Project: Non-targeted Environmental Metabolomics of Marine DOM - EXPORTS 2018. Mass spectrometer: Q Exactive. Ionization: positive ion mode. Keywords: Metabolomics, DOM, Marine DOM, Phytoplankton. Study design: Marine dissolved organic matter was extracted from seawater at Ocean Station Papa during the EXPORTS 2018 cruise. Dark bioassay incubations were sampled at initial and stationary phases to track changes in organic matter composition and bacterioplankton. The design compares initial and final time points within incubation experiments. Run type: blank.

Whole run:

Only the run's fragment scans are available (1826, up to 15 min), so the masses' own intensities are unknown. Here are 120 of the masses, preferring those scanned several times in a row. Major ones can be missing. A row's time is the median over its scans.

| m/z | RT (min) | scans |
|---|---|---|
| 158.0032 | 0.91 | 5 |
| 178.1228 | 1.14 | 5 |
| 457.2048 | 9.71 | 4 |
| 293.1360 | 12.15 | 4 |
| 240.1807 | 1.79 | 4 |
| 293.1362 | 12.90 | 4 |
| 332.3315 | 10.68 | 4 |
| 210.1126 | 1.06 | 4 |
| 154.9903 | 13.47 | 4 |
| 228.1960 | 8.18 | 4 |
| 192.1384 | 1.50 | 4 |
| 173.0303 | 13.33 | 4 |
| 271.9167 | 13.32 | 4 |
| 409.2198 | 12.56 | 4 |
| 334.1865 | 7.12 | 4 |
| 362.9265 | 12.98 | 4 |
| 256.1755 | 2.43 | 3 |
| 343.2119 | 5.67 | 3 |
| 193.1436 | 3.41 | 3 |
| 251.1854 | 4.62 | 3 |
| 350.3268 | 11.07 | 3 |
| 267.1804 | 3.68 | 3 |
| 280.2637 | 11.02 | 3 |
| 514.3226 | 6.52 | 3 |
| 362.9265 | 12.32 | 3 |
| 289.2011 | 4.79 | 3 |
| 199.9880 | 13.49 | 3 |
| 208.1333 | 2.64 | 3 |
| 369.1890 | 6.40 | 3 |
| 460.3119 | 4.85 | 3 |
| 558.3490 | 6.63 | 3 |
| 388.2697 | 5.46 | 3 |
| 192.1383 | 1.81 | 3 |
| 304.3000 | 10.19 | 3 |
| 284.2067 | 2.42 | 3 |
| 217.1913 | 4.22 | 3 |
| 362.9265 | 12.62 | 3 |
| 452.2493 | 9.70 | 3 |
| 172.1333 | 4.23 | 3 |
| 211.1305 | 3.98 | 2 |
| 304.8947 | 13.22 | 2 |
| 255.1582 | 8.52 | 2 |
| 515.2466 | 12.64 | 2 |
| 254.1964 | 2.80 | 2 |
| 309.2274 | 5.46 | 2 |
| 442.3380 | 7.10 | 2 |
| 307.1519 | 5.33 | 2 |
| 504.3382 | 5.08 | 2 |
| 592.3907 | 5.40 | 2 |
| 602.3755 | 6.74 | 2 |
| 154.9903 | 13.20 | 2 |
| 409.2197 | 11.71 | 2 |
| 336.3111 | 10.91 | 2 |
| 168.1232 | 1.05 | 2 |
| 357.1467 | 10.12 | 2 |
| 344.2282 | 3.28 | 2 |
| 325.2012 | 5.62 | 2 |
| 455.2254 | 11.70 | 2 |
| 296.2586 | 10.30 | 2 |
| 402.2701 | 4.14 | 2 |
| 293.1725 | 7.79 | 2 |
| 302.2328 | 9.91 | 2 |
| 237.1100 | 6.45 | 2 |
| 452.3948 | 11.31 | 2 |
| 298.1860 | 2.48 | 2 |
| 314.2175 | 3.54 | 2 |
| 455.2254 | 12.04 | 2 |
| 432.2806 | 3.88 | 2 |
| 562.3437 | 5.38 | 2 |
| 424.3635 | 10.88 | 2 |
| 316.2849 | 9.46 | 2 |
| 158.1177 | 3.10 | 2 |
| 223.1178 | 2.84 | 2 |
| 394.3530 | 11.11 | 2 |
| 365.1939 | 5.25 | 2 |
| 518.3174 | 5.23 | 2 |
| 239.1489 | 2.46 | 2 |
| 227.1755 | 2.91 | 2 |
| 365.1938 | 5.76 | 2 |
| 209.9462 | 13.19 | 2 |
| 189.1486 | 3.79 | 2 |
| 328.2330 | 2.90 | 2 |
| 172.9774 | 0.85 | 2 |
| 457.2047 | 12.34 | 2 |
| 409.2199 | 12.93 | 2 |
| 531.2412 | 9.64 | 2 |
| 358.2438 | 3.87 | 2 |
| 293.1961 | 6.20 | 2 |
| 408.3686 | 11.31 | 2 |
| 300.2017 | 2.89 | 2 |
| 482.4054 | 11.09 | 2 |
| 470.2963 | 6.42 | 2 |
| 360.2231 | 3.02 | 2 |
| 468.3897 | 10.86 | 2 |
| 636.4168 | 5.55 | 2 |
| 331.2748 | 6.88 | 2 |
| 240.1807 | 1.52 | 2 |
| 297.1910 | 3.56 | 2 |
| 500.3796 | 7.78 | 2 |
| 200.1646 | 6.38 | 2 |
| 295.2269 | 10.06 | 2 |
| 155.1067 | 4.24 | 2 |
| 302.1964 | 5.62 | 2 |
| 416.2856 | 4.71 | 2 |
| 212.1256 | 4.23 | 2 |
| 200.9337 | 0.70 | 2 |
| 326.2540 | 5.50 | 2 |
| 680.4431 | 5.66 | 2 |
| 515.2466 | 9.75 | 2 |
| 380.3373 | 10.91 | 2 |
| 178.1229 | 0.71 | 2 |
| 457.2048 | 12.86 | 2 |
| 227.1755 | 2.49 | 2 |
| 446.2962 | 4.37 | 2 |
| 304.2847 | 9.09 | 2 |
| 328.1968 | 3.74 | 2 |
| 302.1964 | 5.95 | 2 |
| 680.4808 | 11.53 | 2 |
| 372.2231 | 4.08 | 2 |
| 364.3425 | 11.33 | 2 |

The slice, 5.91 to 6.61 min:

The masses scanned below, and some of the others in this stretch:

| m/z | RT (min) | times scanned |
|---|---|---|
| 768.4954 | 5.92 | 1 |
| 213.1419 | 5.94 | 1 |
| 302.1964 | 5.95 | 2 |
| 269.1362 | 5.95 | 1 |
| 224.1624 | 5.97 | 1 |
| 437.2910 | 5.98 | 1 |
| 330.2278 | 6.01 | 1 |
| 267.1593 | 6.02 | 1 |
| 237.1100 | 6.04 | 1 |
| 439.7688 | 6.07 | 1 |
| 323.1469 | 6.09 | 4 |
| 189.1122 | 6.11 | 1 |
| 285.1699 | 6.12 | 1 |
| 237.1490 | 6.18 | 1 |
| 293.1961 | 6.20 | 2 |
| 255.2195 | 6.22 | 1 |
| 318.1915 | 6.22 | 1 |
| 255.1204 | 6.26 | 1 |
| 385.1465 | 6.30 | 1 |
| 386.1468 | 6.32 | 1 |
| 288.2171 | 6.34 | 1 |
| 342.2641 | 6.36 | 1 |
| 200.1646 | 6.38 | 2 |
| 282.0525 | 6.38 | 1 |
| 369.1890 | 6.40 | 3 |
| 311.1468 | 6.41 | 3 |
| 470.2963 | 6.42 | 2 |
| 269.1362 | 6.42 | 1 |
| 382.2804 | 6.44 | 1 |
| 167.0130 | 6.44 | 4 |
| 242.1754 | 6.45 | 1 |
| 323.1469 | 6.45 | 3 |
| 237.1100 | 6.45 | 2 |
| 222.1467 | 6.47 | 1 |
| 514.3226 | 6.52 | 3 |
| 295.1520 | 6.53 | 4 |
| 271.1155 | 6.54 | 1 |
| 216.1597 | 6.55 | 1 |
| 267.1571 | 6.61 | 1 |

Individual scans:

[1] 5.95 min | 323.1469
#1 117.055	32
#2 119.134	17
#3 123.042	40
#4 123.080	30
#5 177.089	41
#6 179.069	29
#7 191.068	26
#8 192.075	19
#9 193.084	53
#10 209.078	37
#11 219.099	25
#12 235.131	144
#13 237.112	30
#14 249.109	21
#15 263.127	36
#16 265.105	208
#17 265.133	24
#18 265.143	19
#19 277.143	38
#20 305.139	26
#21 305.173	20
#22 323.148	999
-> Likely formula C15H24O6 ([M+Na]+, ion C15H24NaO6+). Estimated probability 0.86.
Assigned peaks: 323.148 C15H24NaO6+ precursor; 265.143 C15H21O4+; 265.105 C12H18NaO5+ (loss of C3H6O); 263.127 C15H19O4+; 249.109 C12H18NaO4+ (loss of C3H6O2); 237.112 C13H17O4+; 235.131 C12H20NaO3+ (loss of C3H4O3); 219.099 C11H16NaO3+ (loss of C4H8O3); 209.078 C9H14NaO4+ (loss of C6H10O2); 193.084 C9H14NaO3+ (loss of C6H10O3); 191.068 C9H12NaO3+ (loss of C6H12O3); 179.069 C8H12NaO3+ (loss of C7H12O3); 177.089 C9H14NaO2+ (loss of C6H10O4); 123.042 C5H8NaO2+; 117.055 C5H9O3+

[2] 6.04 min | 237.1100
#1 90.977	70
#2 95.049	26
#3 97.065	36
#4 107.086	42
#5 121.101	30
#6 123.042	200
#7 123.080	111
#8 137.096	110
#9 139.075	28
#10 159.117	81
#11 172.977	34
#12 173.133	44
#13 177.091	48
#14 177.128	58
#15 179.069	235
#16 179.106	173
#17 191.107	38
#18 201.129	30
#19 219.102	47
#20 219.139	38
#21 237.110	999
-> Likely formula C11H18O4 ([M+Na]+, ion C11H18NaO4+). Estimated probability 0.77.
Assigned peaks: 237.110 C11H18NaO4+ precursor; 179.106 C11H15O2+; 179.069 C8H12NaO3+ (loss of C3H6O); 177.091 C11H13O2+; 139.075 C8H11O2+ (loss of C3H7NaO2); 137.096 C9H13O+ (loss of C2H5NaO3); 123.042 C5H8NaO2+ (loss of C6H10O2); 121.101 C9H13+ (loss of C2H5NaO4); 107.086 C8H11+ (loss of C3H7NaO4); 97.065 C6H9O+ (loss of C5H9NaO3); 95.049 C6H7O+ (loss of C5H11NaO3)

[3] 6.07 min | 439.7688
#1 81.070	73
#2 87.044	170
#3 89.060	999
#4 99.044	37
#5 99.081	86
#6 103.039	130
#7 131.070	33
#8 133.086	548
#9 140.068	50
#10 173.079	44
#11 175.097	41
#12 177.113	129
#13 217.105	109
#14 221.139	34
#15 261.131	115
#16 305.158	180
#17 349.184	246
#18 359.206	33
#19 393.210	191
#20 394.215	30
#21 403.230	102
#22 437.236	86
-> Fragments with one fitting formula: 133.086 C6H13O3+, 103.039 C4H7O3+, 99.081 C6H11O+, 89.060 C4H9O2+, 87.044 C4H7O2+, 81.070 C6H9+. Formula: undetermined. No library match.

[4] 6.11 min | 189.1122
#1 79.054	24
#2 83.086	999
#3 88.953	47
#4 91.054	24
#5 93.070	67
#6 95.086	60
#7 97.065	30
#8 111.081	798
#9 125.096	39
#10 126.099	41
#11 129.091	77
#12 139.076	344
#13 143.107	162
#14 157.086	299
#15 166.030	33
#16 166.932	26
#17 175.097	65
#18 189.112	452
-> [M+H]+ of C9H16O4; best candidate, uncertain: Suberic acid monomethyl ester, COC(=O)CCCCCCC(=O)O. Estimated probability 0.58.
Ranked candidates for C9H16O4 [M+H]+: 0.58 Suberic acid monomethyl ester, COC(=O)CCCCCCC(=O)O; 0.10 Azelaic acid, O=C(O)CCCCCCCC(=O)O; 0.32 none of these
Assigned peaks: 189.112 C9H17O4+ precursor; 175.097 C8H15O4+ (loss of CH2); 157.086 C8H13O3+ (loss of CH4O); 143.107 C8H15O2+ (loss of CH2O2); 139.076 C8H11O2+; 129.091 C7H13O2+ (loss of C2H4O2); 111.081 C7H11O+ (loss of C2H6O3); 95.086 C7H11+ (loss of C2H6O4); 93.070 C7H9+; 83.086 C6H11+ (loss of C3H6O4)

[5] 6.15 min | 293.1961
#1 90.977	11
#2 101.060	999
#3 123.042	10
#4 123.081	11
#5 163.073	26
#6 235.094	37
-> Likely formula C14H28O6 ([M+H]+, ion C14H29O6+). Estimated probability 0.72.
Assigned peaks: 101.060 C5H9O2+ (loss of C9H20O4)

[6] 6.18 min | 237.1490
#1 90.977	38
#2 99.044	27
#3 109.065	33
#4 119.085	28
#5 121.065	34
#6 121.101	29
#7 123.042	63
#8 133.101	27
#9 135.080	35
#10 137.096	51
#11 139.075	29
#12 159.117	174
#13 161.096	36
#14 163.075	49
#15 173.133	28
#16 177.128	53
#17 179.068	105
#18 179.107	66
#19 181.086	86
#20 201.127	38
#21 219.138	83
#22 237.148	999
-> Likely formula C14H20O3 ([M+H]+, ion C14H21O3+). Estimated probability 0.85.
Assigned peaks: 237.148 C14H21O3+ precursor; 219.138 C14H19O2+ (loss of H2O); 201.127 C14H17O+ (loss of 2 H2O); 181.086 C10H13O3+ (loss of C4H8); 179.107 C11H15O2+ (loss of C3H6O); 177.128 C12H17O+ (loss of C2H4O2); 173.133 C13H17+ (loss of CH2O2 + H2O); 163.075 C10H11O2+ (loss of C4H10O); 161.096 C11H13O+ (loss of C3H8O2); 159.117 C12H15+ (loss of C2H6O3); 139.075 C8H11O2+ (loss of C6H10O); 137.096 C9H13O+ (loss of C5H8O2); 135.080 C9H11O+ (loss of C5H10O2); 133.101 C10H13+ (loss of C4H8O3); 121.101 C9H13+ (loss of C5H8O3); 121.065 C8H9O+ (loss of C6H12O2); 119.085 C9H11+ (loss of C5H10O3); 109.065 C7H9O+ (loss of C7H12O2); 99.044 C5H7O2+ (loss of C9H14O)

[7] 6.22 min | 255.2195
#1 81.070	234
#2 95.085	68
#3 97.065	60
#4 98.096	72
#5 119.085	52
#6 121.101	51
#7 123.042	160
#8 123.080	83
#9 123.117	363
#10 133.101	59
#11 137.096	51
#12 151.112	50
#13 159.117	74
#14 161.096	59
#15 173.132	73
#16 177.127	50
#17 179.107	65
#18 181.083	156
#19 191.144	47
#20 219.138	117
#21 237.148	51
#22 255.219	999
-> Fragments with one fitting formula: 98.096 C6H12N+. Formula: undetermined. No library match.

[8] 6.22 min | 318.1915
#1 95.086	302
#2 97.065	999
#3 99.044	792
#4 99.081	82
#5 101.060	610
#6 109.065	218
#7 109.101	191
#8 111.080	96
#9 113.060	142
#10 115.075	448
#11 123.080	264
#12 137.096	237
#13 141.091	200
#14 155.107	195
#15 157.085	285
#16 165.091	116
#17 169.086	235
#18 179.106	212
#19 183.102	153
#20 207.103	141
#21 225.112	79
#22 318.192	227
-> Likely formula C15H24O6 ([M+NH4]+, ion C15H28NO6+). Estimated probability 0.87.
Assigned peaks: 318.192 C15H28NO6+ precursor; 225.112 C12H17O4+; 207.103 C12H15O3+; 183.102 C10H15O3+ (loss of C5H13NO3); 169.086 C9H13O3+ (loss of C6H15NO3); 165.091 C10H13O2+; 157.085 C8H13O3+ (loss of C7H15NO3); 155.107 C9H15O2+ (loss of C6H13NO4); 141.091 C8H13O2+ (loss of C7H15NO4); 137.096 C9H13O+ (loss of C6H15NO5); 115.075 C6H11O2+; 113.060 C6H9O2+; 111.080 C7H11O+; 109.101 C8H13+; 109.065 C7H9O+; 101.060 C5H9O2+; 99.081 C6H11O+; 99.044 C5H7O2+; 97.065 C6H9O+; 95.086 C7H11+

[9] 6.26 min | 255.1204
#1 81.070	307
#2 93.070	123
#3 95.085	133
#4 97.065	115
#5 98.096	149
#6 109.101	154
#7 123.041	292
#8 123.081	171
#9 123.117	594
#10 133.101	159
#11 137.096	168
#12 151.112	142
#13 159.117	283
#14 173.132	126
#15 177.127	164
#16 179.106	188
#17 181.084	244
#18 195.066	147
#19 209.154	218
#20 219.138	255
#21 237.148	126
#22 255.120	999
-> Best ion formula, uncertain: C11H20NaO5+. Another ion of the same compound would help confirm this. Estimated probability 0.83.
Assigned peaks: 255.120 C11H20NaO5+ precursor; 181.084 C8H14NaO3+ (loss of C3H6O2); 179.106 C11H15O2+; 151.112 C10H15O+; 137.096 C9H13O+; 133.101 C10H13+; 123.117 C9H15+ (loss of C2H5NaO5); 123.041 C5H8NaO2+ (loss of C6H12O3); 109.101 C8H13+ (loss of C3H7NaO5); 97.065 C6H9O+ (loss of C5H11NaO4); 95.085 C7H11+ (loss of C4H9NaO5); 93.070 C7H9+; 81.070 C6H9+ (loss of C5H11NaO5)

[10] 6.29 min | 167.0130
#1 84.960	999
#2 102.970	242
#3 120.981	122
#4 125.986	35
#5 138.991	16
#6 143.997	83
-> Reads as inorganic or metal-containing ion. Estimated probability 0.80.

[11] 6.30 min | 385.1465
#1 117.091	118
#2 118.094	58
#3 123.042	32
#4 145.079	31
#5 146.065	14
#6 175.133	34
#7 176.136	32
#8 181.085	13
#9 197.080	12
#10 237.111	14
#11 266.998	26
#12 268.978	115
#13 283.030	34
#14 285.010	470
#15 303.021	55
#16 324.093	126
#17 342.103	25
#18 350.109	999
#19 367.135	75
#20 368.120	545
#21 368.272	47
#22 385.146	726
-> Best ion formula, uncertain: C16H26NaO9+. A better scan would help confirm this.

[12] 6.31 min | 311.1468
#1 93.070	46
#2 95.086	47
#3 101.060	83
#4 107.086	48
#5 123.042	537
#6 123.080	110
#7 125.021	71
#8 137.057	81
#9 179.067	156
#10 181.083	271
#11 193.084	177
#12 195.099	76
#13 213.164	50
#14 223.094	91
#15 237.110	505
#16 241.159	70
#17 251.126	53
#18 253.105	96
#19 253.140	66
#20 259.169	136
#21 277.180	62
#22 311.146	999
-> Likely formula C14H24O6 ([M+Na]+, ion C14H24NaO6+). Estimated probability 0.83.
Assigned peaks: 311.146 C14H24NaO6+ precursor; 253.140 C12H22NaO4+ (loss of C2H2O2); 253.105 C11H18NaO5+ (loss of C3H6O); 251.126 C12H20NaO4+ (loss of C2H4O2); 237.110 C11H18NaO4+ (loss of C3H6O2); 223.094 C10H16NaO4+ (loss of C4H8O2); 195.099 C9H16NaO3+ (loss of C5H8O3); 193.084 C9H14NaO3+ (loss of C5H10O3); 181.083 C8H14NaO3+ (loss of C6H10O3); 179.067 C8H12NaO3+ (loss of C6H12O3); 137.057 C6H10NaO2+ (loss of C8H14O4); 125.021 C4H6NaO3+ (loss of C10H18O3); 123.042 C5H8NaO2+ (loss of C9H16O4); 107.086 C8H11+; 101.060 C5H9O2+; 95.086 C7H11+; 93.070 C7H9+

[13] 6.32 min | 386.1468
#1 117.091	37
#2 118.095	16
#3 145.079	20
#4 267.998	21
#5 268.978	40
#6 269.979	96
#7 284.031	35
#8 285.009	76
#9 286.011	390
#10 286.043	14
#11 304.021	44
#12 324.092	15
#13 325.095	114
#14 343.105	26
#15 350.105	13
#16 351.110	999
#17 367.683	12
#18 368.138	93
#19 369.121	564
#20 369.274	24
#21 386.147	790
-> Precursor loses NH3 to 369.121, H2O + NH3 to 351.110. Formula: undetermined. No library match.

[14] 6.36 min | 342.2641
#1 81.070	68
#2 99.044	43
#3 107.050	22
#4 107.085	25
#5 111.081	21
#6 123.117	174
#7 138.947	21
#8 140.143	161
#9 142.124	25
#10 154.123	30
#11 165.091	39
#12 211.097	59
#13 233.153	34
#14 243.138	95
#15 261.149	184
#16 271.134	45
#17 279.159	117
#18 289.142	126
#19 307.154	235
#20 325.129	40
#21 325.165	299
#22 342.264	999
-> Best ion formula, uncertain: C19H36NO4+.

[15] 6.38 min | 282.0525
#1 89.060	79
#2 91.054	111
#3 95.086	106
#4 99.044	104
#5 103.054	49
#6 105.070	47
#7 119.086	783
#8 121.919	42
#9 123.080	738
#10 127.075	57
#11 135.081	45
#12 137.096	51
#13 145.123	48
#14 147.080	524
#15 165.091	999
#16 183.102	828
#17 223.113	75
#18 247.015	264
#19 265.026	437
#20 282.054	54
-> Precursor loses NH3 to 265.026, H2O + NH3 to 247.015. Fragments with one fitting formula: 165.091 C10H13O2+, 127.075 C7H11O2+, 119.086 C9H11+, 99.044 C5H7O2+, 95.086 C7H11+, 91.054 C7H7+, 89.060 C4H9O2+. Formula: undetermined. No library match.

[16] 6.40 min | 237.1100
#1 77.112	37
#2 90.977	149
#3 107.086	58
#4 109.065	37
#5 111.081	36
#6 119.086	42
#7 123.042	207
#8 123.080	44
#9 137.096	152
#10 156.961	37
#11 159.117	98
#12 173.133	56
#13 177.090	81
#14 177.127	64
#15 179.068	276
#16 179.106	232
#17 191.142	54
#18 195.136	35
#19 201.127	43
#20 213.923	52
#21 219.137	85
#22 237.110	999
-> Likely formula C11H18O4 ([M+Na]+, ion C11H18NaO4+). Estimated probability 0.77.
Assigned peaks: 237.110 C11H18NaO4+ precursor; 179.106 C11H15O2+; 179.068 C8H12NaO3+ (loss of C3H6O); 177.090 C9H14NaO2+ (loss of C2H4O2); 137.096 C9H13O+ (loss of C2H5NaO3); 123.042 C5H8NaO2+ (loss of C6H10O2); 119.086 C9H11+; 111.081 C7H11O+ (loss of C4H7NaO3); 109.065 C7H9O+ (loss of C4H9NaO3); 107.086 C8H11+ (loss of C3H7NaO4)

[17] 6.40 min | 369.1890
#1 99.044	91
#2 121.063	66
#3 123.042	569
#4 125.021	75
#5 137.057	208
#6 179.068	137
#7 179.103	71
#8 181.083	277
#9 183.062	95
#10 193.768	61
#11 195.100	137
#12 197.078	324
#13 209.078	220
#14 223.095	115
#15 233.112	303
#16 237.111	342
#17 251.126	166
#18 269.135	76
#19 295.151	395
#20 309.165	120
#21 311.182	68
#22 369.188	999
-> Likely formula C17H30O7 ([M+Na]+, ion C17H30NaO7+). Estimated probability 0.80.
Assigned peaks: 369.188 C17H30NaO7+ precursor; 295.151 C14H24NaO5+ (loss of C3H6O2); 251.126 C12H20NaO4+ (loss of C5H10O3); 237.111 C11H18NaO4+ (loss of C6H12O3); 223.095 C10H16NaO4+ (loss of C7H14O3); 209.078 C9H14NaO4+ (loss of C8H16O3); 197.078 C8H14NaO4+ (loss of C9H16O3); 195.100 C9H16NaO3+ (loss of C8H14O4); 183.062 C7H12NaO4+ (loss of C10H18O3); 181.083 C8H14NaO3+ (loss of C9H16O4); 179.068 C8H12NaO3+ (loss of C9H18O4); 137.057 C6H10NaO2+; 125.021 C4H6NaO3+; 123.042 C5H8NaO2+; 121.063 C6H10NaO+; 99.044 C5H7O2+

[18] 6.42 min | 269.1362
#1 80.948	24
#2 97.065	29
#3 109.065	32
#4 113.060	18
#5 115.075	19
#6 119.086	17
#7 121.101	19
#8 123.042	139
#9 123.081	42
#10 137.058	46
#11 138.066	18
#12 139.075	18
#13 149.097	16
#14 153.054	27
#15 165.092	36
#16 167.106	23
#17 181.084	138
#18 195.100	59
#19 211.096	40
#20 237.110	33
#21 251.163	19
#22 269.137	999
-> Likely formula C12H22O5 ([M+Na]+, ion C12H22NaO5+). Estimated probability 0.84.
Assigned peaks: 269.137 C12H22NaO5+ precursor; 237.110 C11H18NaO4+ (loss of CH4O); 195.100 C9H16NaO3+ (loss of C3H6O2); 181.084 C8H14NaO3+ (loss of C4H8O2); 167.106 C10H15O2+; 165.092 C10H13O2+; 149.097 C10H13O+; 139.075 C8H11O2+; 137.058 C6H10NaO2+ (loss of C6H12O3); 123.042 C5H8NaO2+ (loss of C7H14O3); 121.101 C9H13+; 119.086 C9H11+; 115.075 C6H11O2+ (loss of C6H11NaO3); 113.060 C6H9O2+ (loss of C6H13NaO3); 109.065 C7H9O+; 97.065 C6H9O+ (loss of C6H13NaO4)

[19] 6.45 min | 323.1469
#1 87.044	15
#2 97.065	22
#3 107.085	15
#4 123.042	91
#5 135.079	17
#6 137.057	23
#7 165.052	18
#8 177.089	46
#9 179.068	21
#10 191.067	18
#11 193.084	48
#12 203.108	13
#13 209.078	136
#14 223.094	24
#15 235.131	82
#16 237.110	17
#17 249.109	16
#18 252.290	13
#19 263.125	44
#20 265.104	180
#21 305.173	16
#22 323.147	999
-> Likely formula C15H24O6 ([M+Na]+, ion C15H24NaO6+). Estimated probability 0.85.
Assigned peaks: 323.147 C15H24NaO6+ precursor; 265.104 C12H18NaO5+ (loss of C3H6O); 263.125 C13H20NaO4+ (loss of C2H4O2); 249.109 C12H18NaO4+ (loss of C3H6O2); 237.110 C11H18NaO4+ (loss of C4H6O2); 235.131 C12H20NaO3+ (loss of C3H4O3); 223.094 C10H16NaO4+ (loss of C5H8O2); 209.078 C9H14NaO4+ (loss of C6H10O2); 193.084 C9H14NaO3+ (loss of C6H10O3); 191.067 C9H12NaO3+ (loss of C6H12O3); 179.068 C8H12NaO3+ (loss of C7H12O3); 177.089 C9H14NaO2+ (loss of C6H10O4); 165.052 C7H10NaO3+ (loss of C8H14O3); 137.057 C6H10NaO2+ (loss of C9H14O4); 135.079 C7H12NaO+ (loss of C8H12O5); 123.042 C5H8NaO2+; 107.085 C8H11+; 97.065 C6H9O+; 87.044 C4H7O2+

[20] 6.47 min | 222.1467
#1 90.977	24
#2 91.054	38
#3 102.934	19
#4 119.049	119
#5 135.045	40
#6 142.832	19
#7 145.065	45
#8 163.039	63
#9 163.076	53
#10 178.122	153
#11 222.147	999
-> Best ion formula, uncertain: C11H21NNaO2+.

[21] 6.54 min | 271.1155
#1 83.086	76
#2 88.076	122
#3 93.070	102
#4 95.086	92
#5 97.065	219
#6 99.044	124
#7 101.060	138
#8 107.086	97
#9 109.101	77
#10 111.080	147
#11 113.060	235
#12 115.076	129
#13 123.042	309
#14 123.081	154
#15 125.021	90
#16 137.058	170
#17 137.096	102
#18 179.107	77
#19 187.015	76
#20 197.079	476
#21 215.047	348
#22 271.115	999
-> Likely formula C11H20O6 ([M+Na]+, ion C11H20NaO6+). Estimated probability 0.76.
Assigned peaks: 271.115 C11H20NaO6+ precursor; 197.079 C8H14NaO4+ (loss of C3H6O2); 179.107 C11H15O2+; 137.096 C9H13O+; 137.058 C6H10NaO2+ (loss of C5H10O4); 125.021 C4H6NaO3+ (loss of C7H14O3); 123.042 C5H8NaO2+ (loss of C6H12O4); 115.076 C6H11O2+ (loss of C5H9NaO4); 113.060 C6H9O2+ (loss of C5H11NaO4); 111.080 C7H11O+ (loss of C4H9NaO5); 109.101 C8H13+ (loss of C3H7NaO6); 107.086 C8H11+; 101.060 C5H9O2+ (loss of C6H11NaO4); 99.044 C5H7O2+ (loss of C6H13NaO4); 97.065 C6H9O+ (loss of C5H11NaO5); 95.086 C7H11+ (loss of C4H9NaO6); 93.070 C7H9+; 83.086 C6H11+ (loss of C5H9NaO6)

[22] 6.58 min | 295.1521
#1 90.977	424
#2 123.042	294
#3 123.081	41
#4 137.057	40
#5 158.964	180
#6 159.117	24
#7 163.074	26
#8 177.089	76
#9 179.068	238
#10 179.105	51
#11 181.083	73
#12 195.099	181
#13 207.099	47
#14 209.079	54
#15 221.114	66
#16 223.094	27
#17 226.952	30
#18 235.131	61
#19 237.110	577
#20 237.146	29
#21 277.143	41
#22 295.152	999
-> Best ion formula, uncertain: C14H24NaO5+. Estimated probability 0.58.
Assigned peaks: 295.152 C14H24NaO5+ precursor; 237.146 C12H22NaO3+ (loss of C2H2O2); 237.110 C11H18NaO4+ (loss of C3H6O); 235.131 C12H20NaO3+ (loss of C2H4O2); 223.094 C10H16NaO4+ (loss of C4H8O); 221.114 C11H18NaO3+ (loss of C3H6O2); 209.079 C9H14NaO4+ (loss of C5H10O); 207.099 C10H16NaO3+ (loss of C4H8O2); 195.099 C9H16NaO3+ (loss of C5H8O2); 181.083 C8H14NaO3+ (loss of C6H10O2); 179.105 C9H16NaO2+ (loss of C5H8O3); 179.068 C8H12NaO3+ (loss of C6H12O2); 177.089 C9H14NaO2+ (loss of C5H10O3); 163.074 C8H12NaO2+ (loss of C6H12O3); 159.117 C12H15+; 137.057 C6H10NaO2+ (loss of C8H14O3); 123.042 C5H8NaO2+ (loss of C9H16O3)

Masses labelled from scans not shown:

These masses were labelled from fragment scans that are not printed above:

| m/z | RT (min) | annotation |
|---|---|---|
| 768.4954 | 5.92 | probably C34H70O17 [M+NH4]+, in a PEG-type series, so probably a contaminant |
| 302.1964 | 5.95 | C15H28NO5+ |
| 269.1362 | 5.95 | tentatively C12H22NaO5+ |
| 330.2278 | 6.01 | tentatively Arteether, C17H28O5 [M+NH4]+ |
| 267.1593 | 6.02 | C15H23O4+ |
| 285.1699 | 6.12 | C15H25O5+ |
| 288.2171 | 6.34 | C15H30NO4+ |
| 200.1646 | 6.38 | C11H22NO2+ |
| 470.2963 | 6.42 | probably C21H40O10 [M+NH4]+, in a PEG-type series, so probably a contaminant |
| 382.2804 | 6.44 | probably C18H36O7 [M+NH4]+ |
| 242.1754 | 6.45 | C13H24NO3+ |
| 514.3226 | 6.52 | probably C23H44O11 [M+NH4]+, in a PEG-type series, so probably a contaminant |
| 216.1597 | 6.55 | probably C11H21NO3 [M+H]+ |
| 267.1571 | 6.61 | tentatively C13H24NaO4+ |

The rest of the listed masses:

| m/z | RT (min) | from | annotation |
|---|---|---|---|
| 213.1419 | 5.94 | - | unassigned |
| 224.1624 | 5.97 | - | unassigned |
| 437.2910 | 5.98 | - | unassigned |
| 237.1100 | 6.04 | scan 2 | probably C11H18O4 [M+Na]+ |
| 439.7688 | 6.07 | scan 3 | unassigned |
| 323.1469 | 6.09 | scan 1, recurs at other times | probably C15H24O6 [M+Na]+ (perhaps background, or a peak's tail) |
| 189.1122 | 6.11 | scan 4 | tentatively Suberic acid monomethyl ester, C9H16O4 [M+H]+ |
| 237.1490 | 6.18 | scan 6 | probably C14H20O3 [M+H]+ |
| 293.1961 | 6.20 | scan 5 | probably C14H28O6 [M+H]+ |
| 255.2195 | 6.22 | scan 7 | unassigned |
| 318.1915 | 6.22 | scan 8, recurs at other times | probably C15H24O6 [M+NH4]+ (perhaps background, or a peak's tail) |
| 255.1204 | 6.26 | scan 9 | tentatively C11H20NaO5+ |
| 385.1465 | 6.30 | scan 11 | tentatively C16H26NaO9+ |
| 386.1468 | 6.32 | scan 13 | unassigned |
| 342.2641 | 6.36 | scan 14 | tentatively C19H36NO4+ |
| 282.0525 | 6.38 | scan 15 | unassigned |
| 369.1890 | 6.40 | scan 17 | probably C17H30O7 [M+Na]+ |
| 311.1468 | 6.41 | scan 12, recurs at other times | probably C14H24O6 [M+Na]+ (perhaps background, or a peak's tail) |
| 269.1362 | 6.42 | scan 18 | probably C12H22O5 [M+Na]+ |
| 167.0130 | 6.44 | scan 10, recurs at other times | probably an inorganic or metal-containing ion (perhaps background, or a peak's tail) |
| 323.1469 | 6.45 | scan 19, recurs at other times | probably C15H24O6 [M+Na]+ (perhaps background, or a peak's tail) |
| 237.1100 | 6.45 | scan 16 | probably C11H18O4 [M+Na]+ |
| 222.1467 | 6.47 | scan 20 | tentatively C11H21NNaO2+ |
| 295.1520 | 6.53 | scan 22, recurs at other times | tentatively C14H24NaO5+ (perhaps background, or a peak's tail) |
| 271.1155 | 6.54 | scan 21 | probably C11H20O6 [M+Na]+ |